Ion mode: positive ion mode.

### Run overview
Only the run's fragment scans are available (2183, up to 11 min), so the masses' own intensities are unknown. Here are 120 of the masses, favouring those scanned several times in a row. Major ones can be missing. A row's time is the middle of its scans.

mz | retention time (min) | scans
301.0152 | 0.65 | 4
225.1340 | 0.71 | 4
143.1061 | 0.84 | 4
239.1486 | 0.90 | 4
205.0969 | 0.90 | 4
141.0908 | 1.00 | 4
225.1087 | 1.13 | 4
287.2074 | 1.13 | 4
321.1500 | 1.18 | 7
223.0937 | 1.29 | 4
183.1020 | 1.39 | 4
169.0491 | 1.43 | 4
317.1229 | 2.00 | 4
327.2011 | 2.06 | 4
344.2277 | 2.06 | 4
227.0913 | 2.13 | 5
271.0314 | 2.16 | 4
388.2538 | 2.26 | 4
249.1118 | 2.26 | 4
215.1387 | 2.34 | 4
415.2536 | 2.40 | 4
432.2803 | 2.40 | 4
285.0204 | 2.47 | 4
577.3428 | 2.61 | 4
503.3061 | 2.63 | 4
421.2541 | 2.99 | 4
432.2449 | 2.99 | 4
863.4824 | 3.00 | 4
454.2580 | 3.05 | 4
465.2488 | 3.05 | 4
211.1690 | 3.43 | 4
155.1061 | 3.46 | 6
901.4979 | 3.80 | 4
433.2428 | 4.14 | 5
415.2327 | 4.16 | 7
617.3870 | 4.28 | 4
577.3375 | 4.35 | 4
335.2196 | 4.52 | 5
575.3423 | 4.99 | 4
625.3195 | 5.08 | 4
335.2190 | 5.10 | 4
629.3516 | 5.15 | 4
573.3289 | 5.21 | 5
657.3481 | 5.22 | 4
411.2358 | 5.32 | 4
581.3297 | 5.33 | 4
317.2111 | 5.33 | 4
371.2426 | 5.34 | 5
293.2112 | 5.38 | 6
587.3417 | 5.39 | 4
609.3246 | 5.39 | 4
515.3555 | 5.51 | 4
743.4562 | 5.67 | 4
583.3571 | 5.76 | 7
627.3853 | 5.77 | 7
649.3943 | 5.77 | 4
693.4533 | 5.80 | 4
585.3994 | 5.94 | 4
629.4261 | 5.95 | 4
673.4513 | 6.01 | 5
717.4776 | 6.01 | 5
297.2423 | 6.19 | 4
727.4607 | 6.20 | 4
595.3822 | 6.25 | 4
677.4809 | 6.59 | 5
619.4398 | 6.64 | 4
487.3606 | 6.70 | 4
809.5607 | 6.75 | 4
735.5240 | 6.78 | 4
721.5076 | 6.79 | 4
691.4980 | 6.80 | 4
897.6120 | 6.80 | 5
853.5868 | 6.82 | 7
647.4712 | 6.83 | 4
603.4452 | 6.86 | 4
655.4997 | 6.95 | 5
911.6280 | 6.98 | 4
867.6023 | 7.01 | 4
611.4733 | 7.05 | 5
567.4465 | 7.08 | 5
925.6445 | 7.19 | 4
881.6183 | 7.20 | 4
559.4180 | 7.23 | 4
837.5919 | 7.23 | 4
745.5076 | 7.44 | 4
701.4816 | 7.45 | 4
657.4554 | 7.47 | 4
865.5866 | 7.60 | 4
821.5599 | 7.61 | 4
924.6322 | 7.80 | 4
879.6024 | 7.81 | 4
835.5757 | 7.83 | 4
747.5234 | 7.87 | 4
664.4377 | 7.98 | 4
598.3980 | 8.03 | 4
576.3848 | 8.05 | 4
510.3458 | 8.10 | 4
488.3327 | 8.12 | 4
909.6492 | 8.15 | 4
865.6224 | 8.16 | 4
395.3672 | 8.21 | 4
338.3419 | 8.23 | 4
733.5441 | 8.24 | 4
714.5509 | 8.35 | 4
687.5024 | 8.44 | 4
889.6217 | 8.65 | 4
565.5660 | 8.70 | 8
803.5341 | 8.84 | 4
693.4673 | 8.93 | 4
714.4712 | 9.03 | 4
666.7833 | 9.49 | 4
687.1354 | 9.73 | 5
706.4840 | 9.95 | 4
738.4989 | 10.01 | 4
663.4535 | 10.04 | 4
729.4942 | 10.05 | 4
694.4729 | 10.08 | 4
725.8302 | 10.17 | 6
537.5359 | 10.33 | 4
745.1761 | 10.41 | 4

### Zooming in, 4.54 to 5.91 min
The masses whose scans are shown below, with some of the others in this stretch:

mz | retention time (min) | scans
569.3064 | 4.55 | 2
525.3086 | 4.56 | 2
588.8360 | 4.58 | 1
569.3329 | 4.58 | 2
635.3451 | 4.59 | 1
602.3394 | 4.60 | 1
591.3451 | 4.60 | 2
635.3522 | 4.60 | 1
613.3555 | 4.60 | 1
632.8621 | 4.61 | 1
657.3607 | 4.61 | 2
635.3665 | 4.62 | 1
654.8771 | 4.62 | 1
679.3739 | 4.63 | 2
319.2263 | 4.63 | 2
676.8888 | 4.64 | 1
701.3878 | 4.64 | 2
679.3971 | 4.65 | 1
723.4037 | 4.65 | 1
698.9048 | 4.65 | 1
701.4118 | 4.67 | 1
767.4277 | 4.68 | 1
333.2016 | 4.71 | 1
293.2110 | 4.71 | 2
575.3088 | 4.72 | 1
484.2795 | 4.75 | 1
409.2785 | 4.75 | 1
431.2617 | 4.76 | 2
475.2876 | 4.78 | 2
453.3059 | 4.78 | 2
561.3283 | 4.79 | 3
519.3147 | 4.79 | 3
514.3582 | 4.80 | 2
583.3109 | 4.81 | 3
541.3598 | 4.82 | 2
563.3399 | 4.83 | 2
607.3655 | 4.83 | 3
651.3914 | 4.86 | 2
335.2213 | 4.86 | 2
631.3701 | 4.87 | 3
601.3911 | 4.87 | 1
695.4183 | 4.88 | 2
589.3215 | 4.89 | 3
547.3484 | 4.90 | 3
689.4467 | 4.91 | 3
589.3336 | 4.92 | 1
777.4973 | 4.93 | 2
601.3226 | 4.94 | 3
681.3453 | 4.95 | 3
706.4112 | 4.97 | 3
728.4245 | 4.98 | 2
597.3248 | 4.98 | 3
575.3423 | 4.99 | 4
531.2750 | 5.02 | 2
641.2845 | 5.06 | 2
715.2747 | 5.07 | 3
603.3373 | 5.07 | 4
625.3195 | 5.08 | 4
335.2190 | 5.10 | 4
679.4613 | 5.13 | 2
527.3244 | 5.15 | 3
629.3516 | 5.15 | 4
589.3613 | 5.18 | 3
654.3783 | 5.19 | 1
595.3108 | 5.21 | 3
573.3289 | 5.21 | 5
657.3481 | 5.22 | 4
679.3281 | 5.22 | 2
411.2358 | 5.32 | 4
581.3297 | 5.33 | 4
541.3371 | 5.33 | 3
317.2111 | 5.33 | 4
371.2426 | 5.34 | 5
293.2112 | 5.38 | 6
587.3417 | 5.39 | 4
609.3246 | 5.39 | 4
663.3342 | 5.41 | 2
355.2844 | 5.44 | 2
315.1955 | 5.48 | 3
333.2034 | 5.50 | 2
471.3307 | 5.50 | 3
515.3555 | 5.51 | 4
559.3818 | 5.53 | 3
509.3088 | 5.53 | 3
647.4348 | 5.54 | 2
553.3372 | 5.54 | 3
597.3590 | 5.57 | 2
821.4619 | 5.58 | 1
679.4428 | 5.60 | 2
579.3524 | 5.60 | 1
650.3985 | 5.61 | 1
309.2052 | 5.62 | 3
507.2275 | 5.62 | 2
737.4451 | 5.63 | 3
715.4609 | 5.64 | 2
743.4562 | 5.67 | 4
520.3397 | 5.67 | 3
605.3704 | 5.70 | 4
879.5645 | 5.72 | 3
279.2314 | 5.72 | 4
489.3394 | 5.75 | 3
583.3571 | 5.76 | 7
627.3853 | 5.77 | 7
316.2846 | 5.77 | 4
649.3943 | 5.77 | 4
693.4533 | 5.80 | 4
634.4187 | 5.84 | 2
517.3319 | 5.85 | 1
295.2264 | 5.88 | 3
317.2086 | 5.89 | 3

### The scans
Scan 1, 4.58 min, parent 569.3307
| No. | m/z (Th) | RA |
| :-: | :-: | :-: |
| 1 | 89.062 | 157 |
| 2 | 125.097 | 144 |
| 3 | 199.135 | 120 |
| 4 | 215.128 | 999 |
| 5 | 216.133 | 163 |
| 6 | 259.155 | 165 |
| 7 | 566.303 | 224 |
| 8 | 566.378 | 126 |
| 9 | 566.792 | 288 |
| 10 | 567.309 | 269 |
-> Best ion formula, uncertain: C30H49O10+. This scan alone may not settle the call.

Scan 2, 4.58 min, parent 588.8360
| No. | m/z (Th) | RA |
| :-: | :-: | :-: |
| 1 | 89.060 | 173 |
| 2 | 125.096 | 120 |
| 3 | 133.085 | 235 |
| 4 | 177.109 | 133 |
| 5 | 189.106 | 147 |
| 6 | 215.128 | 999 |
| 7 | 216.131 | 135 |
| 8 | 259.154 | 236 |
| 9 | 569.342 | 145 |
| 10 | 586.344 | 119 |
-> Low-mass fragments fit 125.096 C8H13O+, 89.060 C4H9O2+. Commonly read as 89.060 (polyethylene glycol unit), though other structures fit.

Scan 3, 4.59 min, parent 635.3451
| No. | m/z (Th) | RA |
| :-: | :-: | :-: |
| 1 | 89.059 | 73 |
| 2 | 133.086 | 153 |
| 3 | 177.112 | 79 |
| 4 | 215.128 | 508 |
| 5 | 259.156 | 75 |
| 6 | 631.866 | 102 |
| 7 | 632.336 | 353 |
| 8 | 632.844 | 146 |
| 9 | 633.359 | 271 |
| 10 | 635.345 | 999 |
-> Low-mass fragments fit 133.086 C6H13O3+, 89.059 C4H9O2+. Commonly read as 133.086 (polyethylene glycol unit), though other structures fit.

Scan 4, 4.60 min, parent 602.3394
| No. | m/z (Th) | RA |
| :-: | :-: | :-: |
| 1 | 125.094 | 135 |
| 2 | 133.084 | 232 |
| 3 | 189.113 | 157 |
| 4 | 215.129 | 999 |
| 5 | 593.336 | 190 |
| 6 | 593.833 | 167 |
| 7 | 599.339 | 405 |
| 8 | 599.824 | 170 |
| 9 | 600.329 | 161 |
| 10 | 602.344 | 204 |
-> No annotation.

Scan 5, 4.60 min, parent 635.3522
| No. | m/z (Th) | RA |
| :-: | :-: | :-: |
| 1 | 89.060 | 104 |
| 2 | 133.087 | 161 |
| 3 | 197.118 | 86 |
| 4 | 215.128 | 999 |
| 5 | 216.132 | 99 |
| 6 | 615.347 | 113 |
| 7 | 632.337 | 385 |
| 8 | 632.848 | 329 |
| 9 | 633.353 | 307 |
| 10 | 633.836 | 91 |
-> Mass differences fit HF to 615.347. Low-mass fragments fit 89.060 C4H9O2+.

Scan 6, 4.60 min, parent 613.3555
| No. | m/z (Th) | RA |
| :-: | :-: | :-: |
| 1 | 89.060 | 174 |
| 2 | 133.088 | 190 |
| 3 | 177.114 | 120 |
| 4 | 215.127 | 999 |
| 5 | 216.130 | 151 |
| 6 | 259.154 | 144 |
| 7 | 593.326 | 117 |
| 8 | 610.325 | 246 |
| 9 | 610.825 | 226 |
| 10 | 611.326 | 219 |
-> Low-mass fragments fit 89.060 C4H9O2+. Commonly read as 89.060 (polyethylene glycol unit), though other structures fit.

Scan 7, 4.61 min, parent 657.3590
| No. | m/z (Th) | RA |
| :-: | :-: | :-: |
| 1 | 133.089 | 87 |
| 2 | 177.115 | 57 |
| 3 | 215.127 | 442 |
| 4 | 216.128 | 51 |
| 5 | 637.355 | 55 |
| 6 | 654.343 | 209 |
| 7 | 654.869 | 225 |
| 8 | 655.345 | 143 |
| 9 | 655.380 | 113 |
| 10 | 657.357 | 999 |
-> Best ion formula, uncertain: C35H54NaO10+. This scan alone may not settle the call.

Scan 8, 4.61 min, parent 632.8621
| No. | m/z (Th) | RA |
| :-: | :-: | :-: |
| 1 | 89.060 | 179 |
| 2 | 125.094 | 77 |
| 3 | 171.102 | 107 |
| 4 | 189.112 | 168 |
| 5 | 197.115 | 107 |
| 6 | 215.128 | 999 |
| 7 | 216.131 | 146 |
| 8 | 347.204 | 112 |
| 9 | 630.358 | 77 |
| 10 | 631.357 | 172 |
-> Low-mass fragments fit 171.102 C9H15O3+.

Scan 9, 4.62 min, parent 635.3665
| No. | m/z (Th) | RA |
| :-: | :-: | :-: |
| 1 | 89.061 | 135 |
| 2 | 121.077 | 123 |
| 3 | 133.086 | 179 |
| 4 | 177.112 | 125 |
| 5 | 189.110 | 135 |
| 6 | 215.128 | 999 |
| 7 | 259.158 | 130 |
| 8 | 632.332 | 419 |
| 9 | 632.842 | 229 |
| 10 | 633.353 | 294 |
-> Low-mass fragments fit 133.086 C6H13O3+. Commonly read as 133.086 (polyethylene glycol unit), though other structures fit.

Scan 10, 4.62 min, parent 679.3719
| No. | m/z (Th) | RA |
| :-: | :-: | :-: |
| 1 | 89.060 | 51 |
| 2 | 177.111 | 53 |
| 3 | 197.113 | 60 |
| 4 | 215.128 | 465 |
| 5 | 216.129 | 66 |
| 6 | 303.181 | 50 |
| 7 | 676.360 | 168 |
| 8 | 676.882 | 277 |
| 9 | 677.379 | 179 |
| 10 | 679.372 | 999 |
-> Low-mass fragments fit 89.060 C4H9O2+.

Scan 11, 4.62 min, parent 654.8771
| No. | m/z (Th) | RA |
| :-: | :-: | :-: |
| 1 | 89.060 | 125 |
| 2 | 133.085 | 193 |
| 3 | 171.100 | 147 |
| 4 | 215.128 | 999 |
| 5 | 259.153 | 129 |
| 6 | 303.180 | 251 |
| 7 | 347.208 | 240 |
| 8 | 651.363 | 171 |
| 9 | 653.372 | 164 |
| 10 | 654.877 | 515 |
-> Low-mass fragments fit 133.085 C6H13O3+, 89.060 C4H9O2+. Commonly read as 133.085 (polyethylene glycol unit), though other structures fit.

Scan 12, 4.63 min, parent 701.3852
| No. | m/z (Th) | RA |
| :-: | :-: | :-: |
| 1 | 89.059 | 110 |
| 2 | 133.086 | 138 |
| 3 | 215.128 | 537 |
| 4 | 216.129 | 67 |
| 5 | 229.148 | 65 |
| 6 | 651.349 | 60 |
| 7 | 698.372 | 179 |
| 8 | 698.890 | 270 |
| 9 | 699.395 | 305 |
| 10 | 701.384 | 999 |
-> Best ion formula, uncertain: C37H58NaO11+.

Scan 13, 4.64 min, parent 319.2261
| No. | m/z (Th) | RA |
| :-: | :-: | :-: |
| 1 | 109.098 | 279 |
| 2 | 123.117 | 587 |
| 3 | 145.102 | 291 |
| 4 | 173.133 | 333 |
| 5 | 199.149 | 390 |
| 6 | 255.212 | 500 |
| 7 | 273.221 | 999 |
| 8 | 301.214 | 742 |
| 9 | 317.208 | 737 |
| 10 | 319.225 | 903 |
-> The ion is C20H31O3+. This scan alone may not settle the call.

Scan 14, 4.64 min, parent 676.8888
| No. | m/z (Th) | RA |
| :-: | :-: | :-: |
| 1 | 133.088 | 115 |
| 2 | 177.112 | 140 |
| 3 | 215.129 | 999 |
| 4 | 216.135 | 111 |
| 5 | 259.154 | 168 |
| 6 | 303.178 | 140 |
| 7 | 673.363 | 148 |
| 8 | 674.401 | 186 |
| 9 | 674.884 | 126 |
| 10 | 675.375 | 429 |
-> No annotation.

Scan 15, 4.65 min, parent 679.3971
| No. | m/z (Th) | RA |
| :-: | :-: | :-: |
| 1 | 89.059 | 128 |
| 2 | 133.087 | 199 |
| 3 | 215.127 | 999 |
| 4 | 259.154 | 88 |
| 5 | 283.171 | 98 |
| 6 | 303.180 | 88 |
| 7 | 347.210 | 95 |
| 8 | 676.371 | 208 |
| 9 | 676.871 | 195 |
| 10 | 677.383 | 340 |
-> Low-mass fragments fit 89.059 C4H9O2+.

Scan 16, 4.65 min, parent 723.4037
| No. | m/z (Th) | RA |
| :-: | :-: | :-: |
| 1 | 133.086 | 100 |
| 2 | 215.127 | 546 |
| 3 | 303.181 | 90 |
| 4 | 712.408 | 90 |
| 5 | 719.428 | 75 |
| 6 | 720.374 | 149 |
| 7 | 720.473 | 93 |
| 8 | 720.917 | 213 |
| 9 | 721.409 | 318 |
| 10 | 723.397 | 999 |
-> Low-mass fragments fit 133.086 C6H13O3+. Commonly read as 133.086 (polyethylene glycol unit), though other structures fit.

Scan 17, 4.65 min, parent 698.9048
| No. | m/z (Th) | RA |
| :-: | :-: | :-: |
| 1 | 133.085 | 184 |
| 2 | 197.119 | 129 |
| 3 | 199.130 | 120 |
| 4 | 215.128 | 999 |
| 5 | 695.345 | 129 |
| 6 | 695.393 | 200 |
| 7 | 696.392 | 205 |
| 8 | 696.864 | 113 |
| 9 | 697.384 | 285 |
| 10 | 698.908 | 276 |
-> No annotation.

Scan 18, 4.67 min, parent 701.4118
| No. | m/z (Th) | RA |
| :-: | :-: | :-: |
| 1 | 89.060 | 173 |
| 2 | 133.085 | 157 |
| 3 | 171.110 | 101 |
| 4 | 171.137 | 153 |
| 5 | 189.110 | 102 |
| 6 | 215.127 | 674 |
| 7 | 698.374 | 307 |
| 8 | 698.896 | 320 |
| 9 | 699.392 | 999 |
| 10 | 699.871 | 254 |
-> Low-mass fragments fit 89.060 C4H9O2+. Commonly read as 89.060 (polyethylene glycol unit), though other structures fit.

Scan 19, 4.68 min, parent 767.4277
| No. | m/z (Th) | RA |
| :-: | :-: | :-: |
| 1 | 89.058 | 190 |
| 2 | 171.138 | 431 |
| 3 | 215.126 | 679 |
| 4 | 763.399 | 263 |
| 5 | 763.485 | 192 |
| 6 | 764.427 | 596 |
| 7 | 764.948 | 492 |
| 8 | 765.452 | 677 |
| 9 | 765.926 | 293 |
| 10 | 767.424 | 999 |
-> No annotation.

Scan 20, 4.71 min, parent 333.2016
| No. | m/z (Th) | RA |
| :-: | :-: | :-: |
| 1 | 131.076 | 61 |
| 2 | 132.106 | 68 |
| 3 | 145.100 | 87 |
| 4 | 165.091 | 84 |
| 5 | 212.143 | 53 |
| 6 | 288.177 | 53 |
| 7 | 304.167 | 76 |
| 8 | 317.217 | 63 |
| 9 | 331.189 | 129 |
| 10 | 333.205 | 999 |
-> Unknown.

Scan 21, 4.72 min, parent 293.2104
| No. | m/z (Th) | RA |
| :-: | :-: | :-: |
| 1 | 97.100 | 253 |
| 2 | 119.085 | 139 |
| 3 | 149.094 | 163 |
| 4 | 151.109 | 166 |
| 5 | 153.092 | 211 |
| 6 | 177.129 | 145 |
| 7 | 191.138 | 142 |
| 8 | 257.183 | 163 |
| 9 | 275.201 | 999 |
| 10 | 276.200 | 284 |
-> Low-mass fragments fit 119.085 C9H11+, 97.100 C7H13+.

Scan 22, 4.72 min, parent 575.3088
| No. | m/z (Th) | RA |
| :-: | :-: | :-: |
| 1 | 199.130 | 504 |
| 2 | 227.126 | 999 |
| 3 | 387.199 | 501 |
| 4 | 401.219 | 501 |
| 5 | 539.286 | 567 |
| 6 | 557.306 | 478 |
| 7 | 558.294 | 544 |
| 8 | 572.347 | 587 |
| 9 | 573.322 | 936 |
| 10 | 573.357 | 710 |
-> Mass differences fit 2 H2O to 539.286.

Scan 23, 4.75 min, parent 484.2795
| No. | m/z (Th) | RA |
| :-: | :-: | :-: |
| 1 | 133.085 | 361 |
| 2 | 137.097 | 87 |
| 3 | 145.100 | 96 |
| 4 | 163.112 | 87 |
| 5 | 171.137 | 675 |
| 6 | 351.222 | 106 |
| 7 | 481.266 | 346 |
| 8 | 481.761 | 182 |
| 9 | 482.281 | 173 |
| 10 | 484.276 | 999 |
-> Low-mass fragments fit 171.137 C10H19O2+.

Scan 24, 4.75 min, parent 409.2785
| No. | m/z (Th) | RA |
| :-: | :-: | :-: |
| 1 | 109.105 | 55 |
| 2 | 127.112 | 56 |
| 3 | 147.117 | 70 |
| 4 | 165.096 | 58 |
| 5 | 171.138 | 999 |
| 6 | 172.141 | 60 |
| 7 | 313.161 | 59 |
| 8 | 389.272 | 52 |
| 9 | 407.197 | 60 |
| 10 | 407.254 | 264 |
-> Best ion formula, uncertain: C20H41O8+. Estimated probability 0.61.
Ranked candidates for C20H40O8 [M+H]+:
- CCCCCCCC(=O)OCCOCCOCCOCCOC(O)CCCO, p=0.11
- CCCCC(CC)C(=O)OCCOCCOCCOCCOCCOCCO, p=0.04
- CCCCCCCC(=O)OCCOCCOCCOCCOCCOCCO, p=0.03
- something else, p=0.82
Peak formulas, by exact mass:
- m/z 171.138 C10H19O2+
- m/z 147.117 C11H15+
- m/z 127.112 C8H15O+

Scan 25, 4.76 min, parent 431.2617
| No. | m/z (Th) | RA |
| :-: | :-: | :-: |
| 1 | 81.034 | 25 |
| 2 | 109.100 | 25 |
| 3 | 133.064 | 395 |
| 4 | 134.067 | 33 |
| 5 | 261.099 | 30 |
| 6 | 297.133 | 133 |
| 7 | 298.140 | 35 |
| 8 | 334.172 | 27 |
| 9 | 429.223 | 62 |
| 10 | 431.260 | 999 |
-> Likely formula C20H40O8 ([M+Na]+, ion C20H40NaO8+). Another ion of the same compound would help confirm this. Estimated probability 0.72.
Peak formulas, by exact mass:
- m/z 431.260 C20H40NaO8+ precursor
- m/z 133.064 C9H9O+
- m/z 109.100 C8H13+

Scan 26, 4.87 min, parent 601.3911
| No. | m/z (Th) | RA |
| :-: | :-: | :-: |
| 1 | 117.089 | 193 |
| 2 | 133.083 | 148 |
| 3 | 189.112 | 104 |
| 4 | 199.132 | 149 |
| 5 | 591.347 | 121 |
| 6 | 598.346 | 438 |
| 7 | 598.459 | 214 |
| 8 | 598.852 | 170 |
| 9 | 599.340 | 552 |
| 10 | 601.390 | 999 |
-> No confident match or formula.

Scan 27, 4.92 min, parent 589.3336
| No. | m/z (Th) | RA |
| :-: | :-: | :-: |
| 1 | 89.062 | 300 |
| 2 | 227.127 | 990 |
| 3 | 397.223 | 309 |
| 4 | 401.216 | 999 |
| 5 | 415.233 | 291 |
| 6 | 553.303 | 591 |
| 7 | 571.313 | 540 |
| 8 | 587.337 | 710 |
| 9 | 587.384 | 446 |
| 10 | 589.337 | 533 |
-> Unassigned.

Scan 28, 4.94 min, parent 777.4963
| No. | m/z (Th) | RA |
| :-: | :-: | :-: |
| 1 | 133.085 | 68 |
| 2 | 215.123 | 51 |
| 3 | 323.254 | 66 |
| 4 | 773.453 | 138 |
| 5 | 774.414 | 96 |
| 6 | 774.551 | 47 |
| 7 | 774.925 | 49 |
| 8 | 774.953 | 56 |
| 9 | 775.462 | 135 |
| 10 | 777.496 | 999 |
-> Low-mass fragments fit 133.085 C6H13O3+. Commonly read as 133.085 (polyethylene glycol unit), though other structures fit.

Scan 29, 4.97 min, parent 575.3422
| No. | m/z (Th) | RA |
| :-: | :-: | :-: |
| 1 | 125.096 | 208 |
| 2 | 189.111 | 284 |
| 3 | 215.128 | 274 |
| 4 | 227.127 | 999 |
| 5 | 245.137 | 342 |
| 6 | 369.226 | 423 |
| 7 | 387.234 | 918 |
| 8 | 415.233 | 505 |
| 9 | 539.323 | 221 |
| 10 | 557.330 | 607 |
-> Likely formula C29H50O11 ([M+H]+, ion C29H51O11+). Estimated probability 0.93. Class: Glycerolipids.
Peak formulas, by exact mass:
- m/z 557.330 C29H49O10+
- m/z 415.233 C21H35O8+
- m/z 369.226 C20H33O6+
- m/z 245.137 C12H21O5+
- m/z 227.127 C12H19O4+
- m/z 215.128 C11H19O4+
- m/z 189.111 C9H17O4+
- m/z 125.096 C8H13O+

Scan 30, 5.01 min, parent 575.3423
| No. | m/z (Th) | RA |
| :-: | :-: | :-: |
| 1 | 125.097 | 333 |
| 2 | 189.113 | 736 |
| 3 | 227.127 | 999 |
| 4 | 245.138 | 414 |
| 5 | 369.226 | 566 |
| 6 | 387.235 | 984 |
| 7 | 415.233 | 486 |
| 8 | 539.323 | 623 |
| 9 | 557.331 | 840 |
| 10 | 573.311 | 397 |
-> Likely formula C29H50O11 ([M+H]+, ion C29H51O11+). Estimated probability 0.93. Class: Glycerolipids.
Peak formulas, by exact mass:
- m/z 557.331 C29H49O10+
- m/z 415.233 C21H35O8+
- m/z 387.235 C20H35O7+
- m/z 369.226 C20H33O6+
- m/z 245.138 C12H21O5+
- m/z 227.127 C12H19O4+
- m/z 125.097 C8H13O+

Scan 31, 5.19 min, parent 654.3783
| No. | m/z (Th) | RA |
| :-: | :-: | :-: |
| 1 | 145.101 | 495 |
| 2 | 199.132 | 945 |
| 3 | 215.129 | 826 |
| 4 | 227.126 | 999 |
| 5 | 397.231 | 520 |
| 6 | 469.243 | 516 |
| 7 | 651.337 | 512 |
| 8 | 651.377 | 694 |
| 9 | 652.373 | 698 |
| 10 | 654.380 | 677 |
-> Low-mass fragments fit 145.101 C11H13+.

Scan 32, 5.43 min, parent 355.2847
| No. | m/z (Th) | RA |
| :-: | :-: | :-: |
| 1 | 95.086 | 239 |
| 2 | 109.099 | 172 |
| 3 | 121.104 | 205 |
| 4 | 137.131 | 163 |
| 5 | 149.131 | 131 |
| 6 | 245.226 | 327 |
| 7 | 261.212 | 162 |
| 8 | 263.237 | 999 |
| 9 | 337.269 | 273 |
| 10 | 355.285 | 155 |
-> Lipid MG 18:2 (C21H38O4, [M+H]+); chains and positions are not fixed. Estimated probability 0.91.
Peak formulas, by exact mass:
- m/z 355.285 C21H39O4+ precursor
- m/z 263.237 C18H31O+
- m/z 245.226 C18H29+
- m/z 137.131 C10H17+
- m/z 95.086 C7H11+

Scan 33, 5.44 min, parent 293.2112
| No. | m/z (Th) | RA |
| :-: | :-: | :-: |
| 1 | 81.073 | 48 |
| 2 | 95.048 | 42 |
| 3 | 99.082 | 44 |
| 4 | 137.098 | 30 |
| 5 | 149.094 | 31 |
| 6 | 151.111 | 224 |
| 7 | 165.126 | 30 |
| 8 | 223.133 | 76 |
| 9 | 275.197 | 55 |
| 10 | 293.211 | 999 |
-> The ion is C18H29O3+. Estimated probability 0.96.
Peak formulas, by exact mass:
- m/z 293.211 C18H29O3+ precursor
- m/z 223.133 C13H19O3+
- m/z 165.126 C11H17O+
- m/z 151.111 C10H15O+

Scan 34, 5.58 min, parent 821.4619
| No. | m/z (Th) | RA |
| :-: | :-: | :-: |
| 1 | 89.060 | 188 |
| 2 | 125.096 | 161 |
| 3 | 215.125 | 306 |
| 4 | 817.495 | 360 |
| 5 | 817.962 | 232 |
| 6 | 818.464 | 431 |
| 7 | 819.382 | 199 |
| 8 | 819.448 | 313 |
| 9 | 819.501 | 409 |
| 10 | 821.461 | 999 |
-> Low-mass fragments fit 125.096 C8H13O+, 89.060 C4H9O2+. Commonly read as 89.060 (polyethylene glycol unit), though other structures fit.

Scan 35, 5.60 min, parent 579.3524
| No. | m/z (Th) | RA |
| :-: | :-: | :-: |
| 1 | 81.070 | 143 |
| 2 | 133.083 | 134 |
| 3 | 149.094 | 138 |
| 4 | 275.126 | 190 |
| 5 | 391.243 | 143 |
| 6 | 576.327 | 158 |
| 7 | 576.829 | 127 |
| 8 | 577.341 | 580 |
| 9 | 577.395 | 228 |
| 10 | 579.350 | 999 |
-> Low-mass fragments fit 81.070 C6H9+.

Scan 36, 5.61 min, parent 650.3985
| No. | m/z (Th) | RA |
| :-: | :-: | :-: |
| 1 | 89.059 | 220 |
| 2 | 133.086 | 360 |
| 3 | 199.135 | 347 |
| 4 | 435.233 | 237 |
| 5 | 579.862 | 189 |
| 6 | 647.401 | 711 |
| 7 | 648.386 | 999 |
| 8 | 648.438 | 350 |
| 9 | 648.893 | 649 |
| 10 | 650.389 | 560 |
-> Low-mass fragments fit 133.086 C6H13O3+, 89.059 C4H9O2+. Commonly read as 133.086 (polyethylene glycol unit), 89.059 (polyethylene glycol unit), though other structures fit.

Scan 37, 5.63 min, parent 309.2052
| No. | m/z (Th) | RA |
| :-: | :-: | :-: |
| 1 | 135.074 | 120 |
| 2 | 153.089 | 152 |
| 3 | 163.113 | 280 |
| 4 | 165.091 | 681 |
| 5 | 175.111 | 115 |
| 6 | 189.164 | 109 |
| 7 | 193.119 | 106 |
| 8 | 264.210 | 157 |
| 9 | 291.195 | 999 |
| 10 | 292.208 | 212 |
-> The ion is C18H29O4+. Estimated probability 0.93.
Peak formulas, by exact mass:
- m/z 291.195 C18H27O3+
- m/z 189.164 C14H21+
- m/z 175.111 C12H15O+
- m/z 165.091 C10H13O2+

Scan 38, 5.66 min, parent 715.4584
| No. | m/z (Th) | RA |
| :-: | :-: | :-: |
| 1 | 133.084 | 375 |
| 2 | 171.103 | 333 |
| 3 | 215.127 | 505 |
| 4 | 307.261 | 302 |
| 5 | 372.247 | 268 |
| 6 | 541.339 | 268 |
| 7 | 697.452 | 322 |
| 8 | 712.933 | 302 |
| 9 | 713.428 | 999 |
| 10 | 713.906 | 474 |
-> Not annotated.

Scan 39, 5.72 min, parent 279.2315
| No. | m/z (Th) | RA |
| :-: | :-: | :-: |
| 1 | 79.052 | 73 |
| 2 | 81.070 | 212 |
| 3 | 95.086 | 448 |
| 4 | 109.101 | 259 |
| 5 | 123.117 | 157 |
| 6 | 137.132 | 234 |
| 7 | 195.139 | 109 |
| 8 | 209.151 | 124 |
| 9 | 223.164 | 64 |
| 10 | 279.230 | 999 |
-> The ion is C18H31O2+. Estimated probability 1.00. Class: Fatty Acyls. Possibly formed in the source.
Peak formulas, by exact mass:
- m/z 279.230 C18H31O2+ precursor
- m/z 137.132 C10H17+
- m/z 123.117 C9H15+
- m/z 109.101 C8H13+
- m/z 95.086 C7H11+
- m/z 81.070 C6H9+

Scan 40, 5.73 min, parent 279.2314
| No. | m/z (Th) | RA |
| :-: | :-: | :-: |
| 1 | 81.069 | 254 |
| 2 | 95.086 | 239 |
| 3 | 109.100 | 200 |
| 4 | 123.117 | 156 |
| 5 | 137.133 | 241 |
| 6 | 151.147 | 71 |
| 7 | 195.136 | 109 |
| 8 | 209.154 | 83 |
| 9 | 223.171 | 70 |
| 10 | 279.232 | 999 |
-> The ion is C18H31O2+. Estimated probability 1.00. Class: Fatty Acyls. Possibly formed in the source.
Peak formulas, by exact mass:
- m/z 279.232 C18H31O2+ precursor
- m/z 195.136 C12H19O2+
- m/z 151.147 C11H19+
- m/z 123.117 C9H15+
- m/z 109.100 C8H13+
- m/z 95.086 C7H11+
- m/z 81.069 C6H9+

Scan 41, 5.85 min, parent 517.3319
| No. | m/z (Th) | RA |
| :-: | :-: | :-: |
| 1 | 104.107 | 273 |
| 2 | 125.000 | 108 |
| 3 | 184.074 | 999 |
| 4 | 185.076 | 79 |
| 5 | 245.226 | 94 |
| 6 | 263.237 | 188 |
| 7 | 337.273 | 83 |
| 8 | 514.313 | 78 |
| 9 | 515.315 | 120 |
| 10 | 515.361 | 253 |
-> Low-mass fragments fit 104.107 C5H14NO+. Commonly read as 104.107 (choline), though other structures fit.

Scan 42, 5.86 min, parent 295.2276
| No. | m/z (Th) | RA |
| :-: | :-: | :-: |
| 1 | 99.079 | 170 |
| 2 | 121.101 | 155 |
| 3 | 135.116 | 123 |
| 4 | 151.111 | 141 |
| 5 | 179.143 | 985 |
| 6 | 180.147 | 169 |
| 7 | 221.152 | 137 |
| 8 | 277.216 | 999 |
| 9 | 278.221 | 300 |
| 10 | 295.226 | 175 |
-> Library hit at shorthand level: FA 18:3;O | C18H30O3 | [M+H]+. Belongs to fatty acid.
Peak formulas, by exact mass:
- m/z 295.226 C18H31O3+ precursor
- m/z 277.216 C18H29O2+
- m/z 179.143 C12H19O+
- m/z 151.111 C10H15O+
- m/z 135.116 C10H15+
- m/z 121.101 C9H13+
- m/z 99.079 C6H11O+

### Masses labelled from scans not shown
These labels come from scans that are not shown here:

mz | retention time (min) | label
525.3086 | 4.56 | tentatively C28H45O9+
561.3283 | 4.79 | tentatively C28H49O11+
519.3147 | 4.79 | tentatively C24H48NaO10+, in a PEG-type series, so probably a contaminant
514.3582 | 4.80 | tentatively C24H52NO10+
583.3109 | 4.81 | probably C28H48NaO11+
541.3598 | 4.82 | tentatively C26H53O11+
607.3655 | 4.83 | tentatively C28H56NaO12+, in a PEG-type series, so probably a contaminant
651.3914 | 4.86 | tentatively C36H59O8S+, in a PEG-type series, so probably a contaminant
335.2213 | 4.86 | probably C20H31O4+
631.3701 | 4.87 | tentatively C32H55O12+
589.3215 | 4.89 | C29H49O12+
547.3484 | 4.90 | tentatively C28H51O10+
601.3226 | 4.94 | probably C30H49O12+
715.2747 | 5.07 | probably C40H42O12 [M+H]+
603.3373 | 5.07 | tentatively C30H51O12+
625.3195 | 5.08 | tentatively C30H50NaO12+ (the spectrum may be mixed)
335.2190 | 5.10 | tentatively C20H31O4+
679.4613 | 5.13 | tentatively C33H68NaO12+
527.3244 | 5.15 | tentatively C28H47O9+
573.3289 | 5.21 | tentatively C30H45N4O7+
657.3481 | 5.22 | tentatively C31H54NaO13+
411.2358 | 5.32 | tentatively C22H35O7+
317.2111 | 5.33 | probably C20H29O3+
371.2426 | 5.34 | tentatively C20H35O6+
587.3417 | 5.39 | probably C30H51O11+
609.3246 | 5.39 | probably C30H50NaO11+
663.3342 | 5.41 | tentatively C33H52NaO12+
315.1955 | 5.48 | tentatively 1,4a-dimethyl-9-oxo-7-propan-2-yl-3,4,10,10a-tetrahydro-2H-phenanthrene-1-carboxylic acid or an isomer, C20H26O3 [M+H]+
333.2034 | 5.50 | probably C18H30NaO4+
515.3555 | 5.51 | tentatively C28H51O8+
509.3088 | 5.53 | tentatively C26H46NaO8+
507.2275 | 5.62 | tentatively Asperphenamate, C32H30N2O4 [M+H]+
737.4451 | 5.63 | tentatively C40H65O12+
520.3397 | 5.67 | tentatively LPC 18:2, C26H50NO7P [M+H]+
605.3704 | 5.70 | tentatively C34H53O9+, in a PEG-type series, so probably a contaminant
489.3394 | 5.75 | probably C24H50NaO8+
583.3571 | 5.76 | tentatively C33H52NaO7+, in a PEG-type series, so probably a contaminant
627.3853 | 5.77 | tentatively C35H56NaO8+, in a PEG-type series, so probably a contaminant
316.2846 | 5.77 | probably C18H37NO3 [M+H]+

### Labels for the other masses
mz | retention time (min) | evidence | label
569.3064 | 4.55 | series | probably a PEG-type polymer or detergent, in a series with steps of C2H4O
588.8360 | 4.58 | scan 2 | unknown
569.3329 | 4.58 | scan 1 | tentatively C30H49O10+
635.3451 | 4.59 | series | probably a PEG-type polymer or detergent, in a series with steps of C2H4O
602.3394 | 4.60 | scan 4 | unknown
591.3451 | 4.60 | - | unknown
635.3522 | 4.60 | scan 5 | unknown
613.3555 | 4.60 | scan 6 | unknown
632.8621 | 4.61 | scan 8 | unknown
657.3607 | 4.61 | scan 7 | tentatively C35H54NaO10+, in a PEG-type series, so probably a contaminant
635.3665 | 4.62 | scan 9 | unknown
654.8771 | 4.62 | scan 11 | unknown
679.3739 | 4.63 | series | probably a PEG-type polymer or detergent, in a series with steps of C2H4O
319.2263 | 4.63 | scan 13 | probably C20H31O3+
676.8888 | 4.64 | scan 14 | unknown
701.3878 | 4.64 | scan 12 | tentatively C37H58NaO11+, in a PEG-type series, so probably a contaminant
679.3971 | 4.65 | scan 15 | unknown
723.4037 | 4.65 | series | probably a PEG-type polymer or detergent, in a series with steps of C2H4O
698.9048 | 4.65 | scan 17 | unknown
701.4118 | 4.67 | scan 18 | unknown
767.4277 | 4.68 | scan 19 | unknown
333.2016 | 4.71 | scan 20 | unknown
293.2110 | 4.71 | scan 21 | unknown
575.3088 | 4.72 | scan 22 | unknown
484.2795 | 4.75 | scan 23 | unknown
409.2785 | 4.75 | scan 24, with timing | probably [M+H]+ of the molecule that gives 431.2617 (C20H40O8), in a PEG-type series, so probably a contaminant
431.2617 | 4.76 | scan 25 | probably C20H40O8 [M+Na]+, in a PEG-type series, so probably a contaminant
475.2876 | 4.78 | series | probably a PEG-type polymer or detergent, in a series with steps of C2H4O
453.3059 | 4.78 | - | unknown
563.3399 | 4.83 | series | probably a PEG-type polymer or detergent, in a series with steps of C2H4O
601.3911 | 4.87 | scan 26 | unknown
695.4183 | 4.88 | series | probably a PEG-type polymer or detergent, in a series with steps of C2H4O
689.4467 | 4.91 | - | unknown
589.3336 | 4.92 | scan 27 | unknown
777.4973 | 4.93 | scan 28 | unknown
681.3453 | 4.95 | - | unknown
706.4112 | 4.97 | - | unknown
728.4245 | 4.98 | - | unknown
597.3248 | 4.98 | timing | probably [M+Na]+ of the molecule that gives 575.3423 (C29H50O11)
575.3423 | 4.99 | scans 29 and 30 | probably C29H50O11 [M+H]+
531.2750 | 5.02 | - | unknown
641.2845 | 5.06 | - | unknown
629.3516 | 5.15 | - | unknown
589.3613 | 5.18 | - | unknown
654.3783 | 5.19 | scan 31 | unknown
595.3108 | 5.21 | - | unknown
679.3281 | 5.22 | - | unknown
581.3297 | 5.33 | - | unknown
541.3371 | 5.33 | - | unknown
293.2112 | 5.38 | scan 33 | C18H29O3+
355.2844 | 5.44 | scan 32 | MG 18:2, C21H38O4 [M+H]+
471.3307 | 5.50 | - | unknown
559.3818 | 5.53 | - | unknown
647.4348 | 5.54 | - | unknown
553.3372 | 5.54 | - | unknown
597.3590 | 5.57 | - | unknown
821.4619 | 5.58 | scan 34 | unknown
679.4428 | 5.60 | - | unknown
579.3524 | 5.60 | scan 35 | unknown
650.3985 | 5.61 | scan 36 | unknown
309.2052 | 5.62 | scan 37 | C18H29O4+
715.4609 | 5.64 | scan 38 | unknown
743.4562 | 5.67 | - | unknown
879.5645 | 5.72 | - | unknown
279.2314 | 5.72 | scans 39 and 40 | C18H31O2+
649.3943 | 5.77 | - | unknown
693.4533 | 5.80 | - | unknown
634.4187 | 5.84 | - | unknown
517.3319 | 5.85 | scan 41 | unknown
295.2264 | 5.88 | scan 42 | putatively FA 18:3;O, C18H30O3 [M+H]+
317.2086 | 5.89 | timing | probably [M+Na]+ of the molecule that gives 295.2264 (putatively FA 18:3;O)

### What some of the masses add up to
- At 4.76 min, 2 masses probably come from one molecule, C20H40O8, in a PEG-type series, so probably a contaminant: 431.2617 [M+Na]+ and 409.2785 [M+H]+.
- At 4.99 min, 2 masses probably come from one molecule, C29H50O11: 575.3423 [M+H]+ and 597.3248 [M+Na]+.
- At 5.88 min, 2 masses probably come from one molecule, putatively FA 18:3;O (C18H30O3): 295.2264 [M+H]+ and 317.2086 [M+Na]+.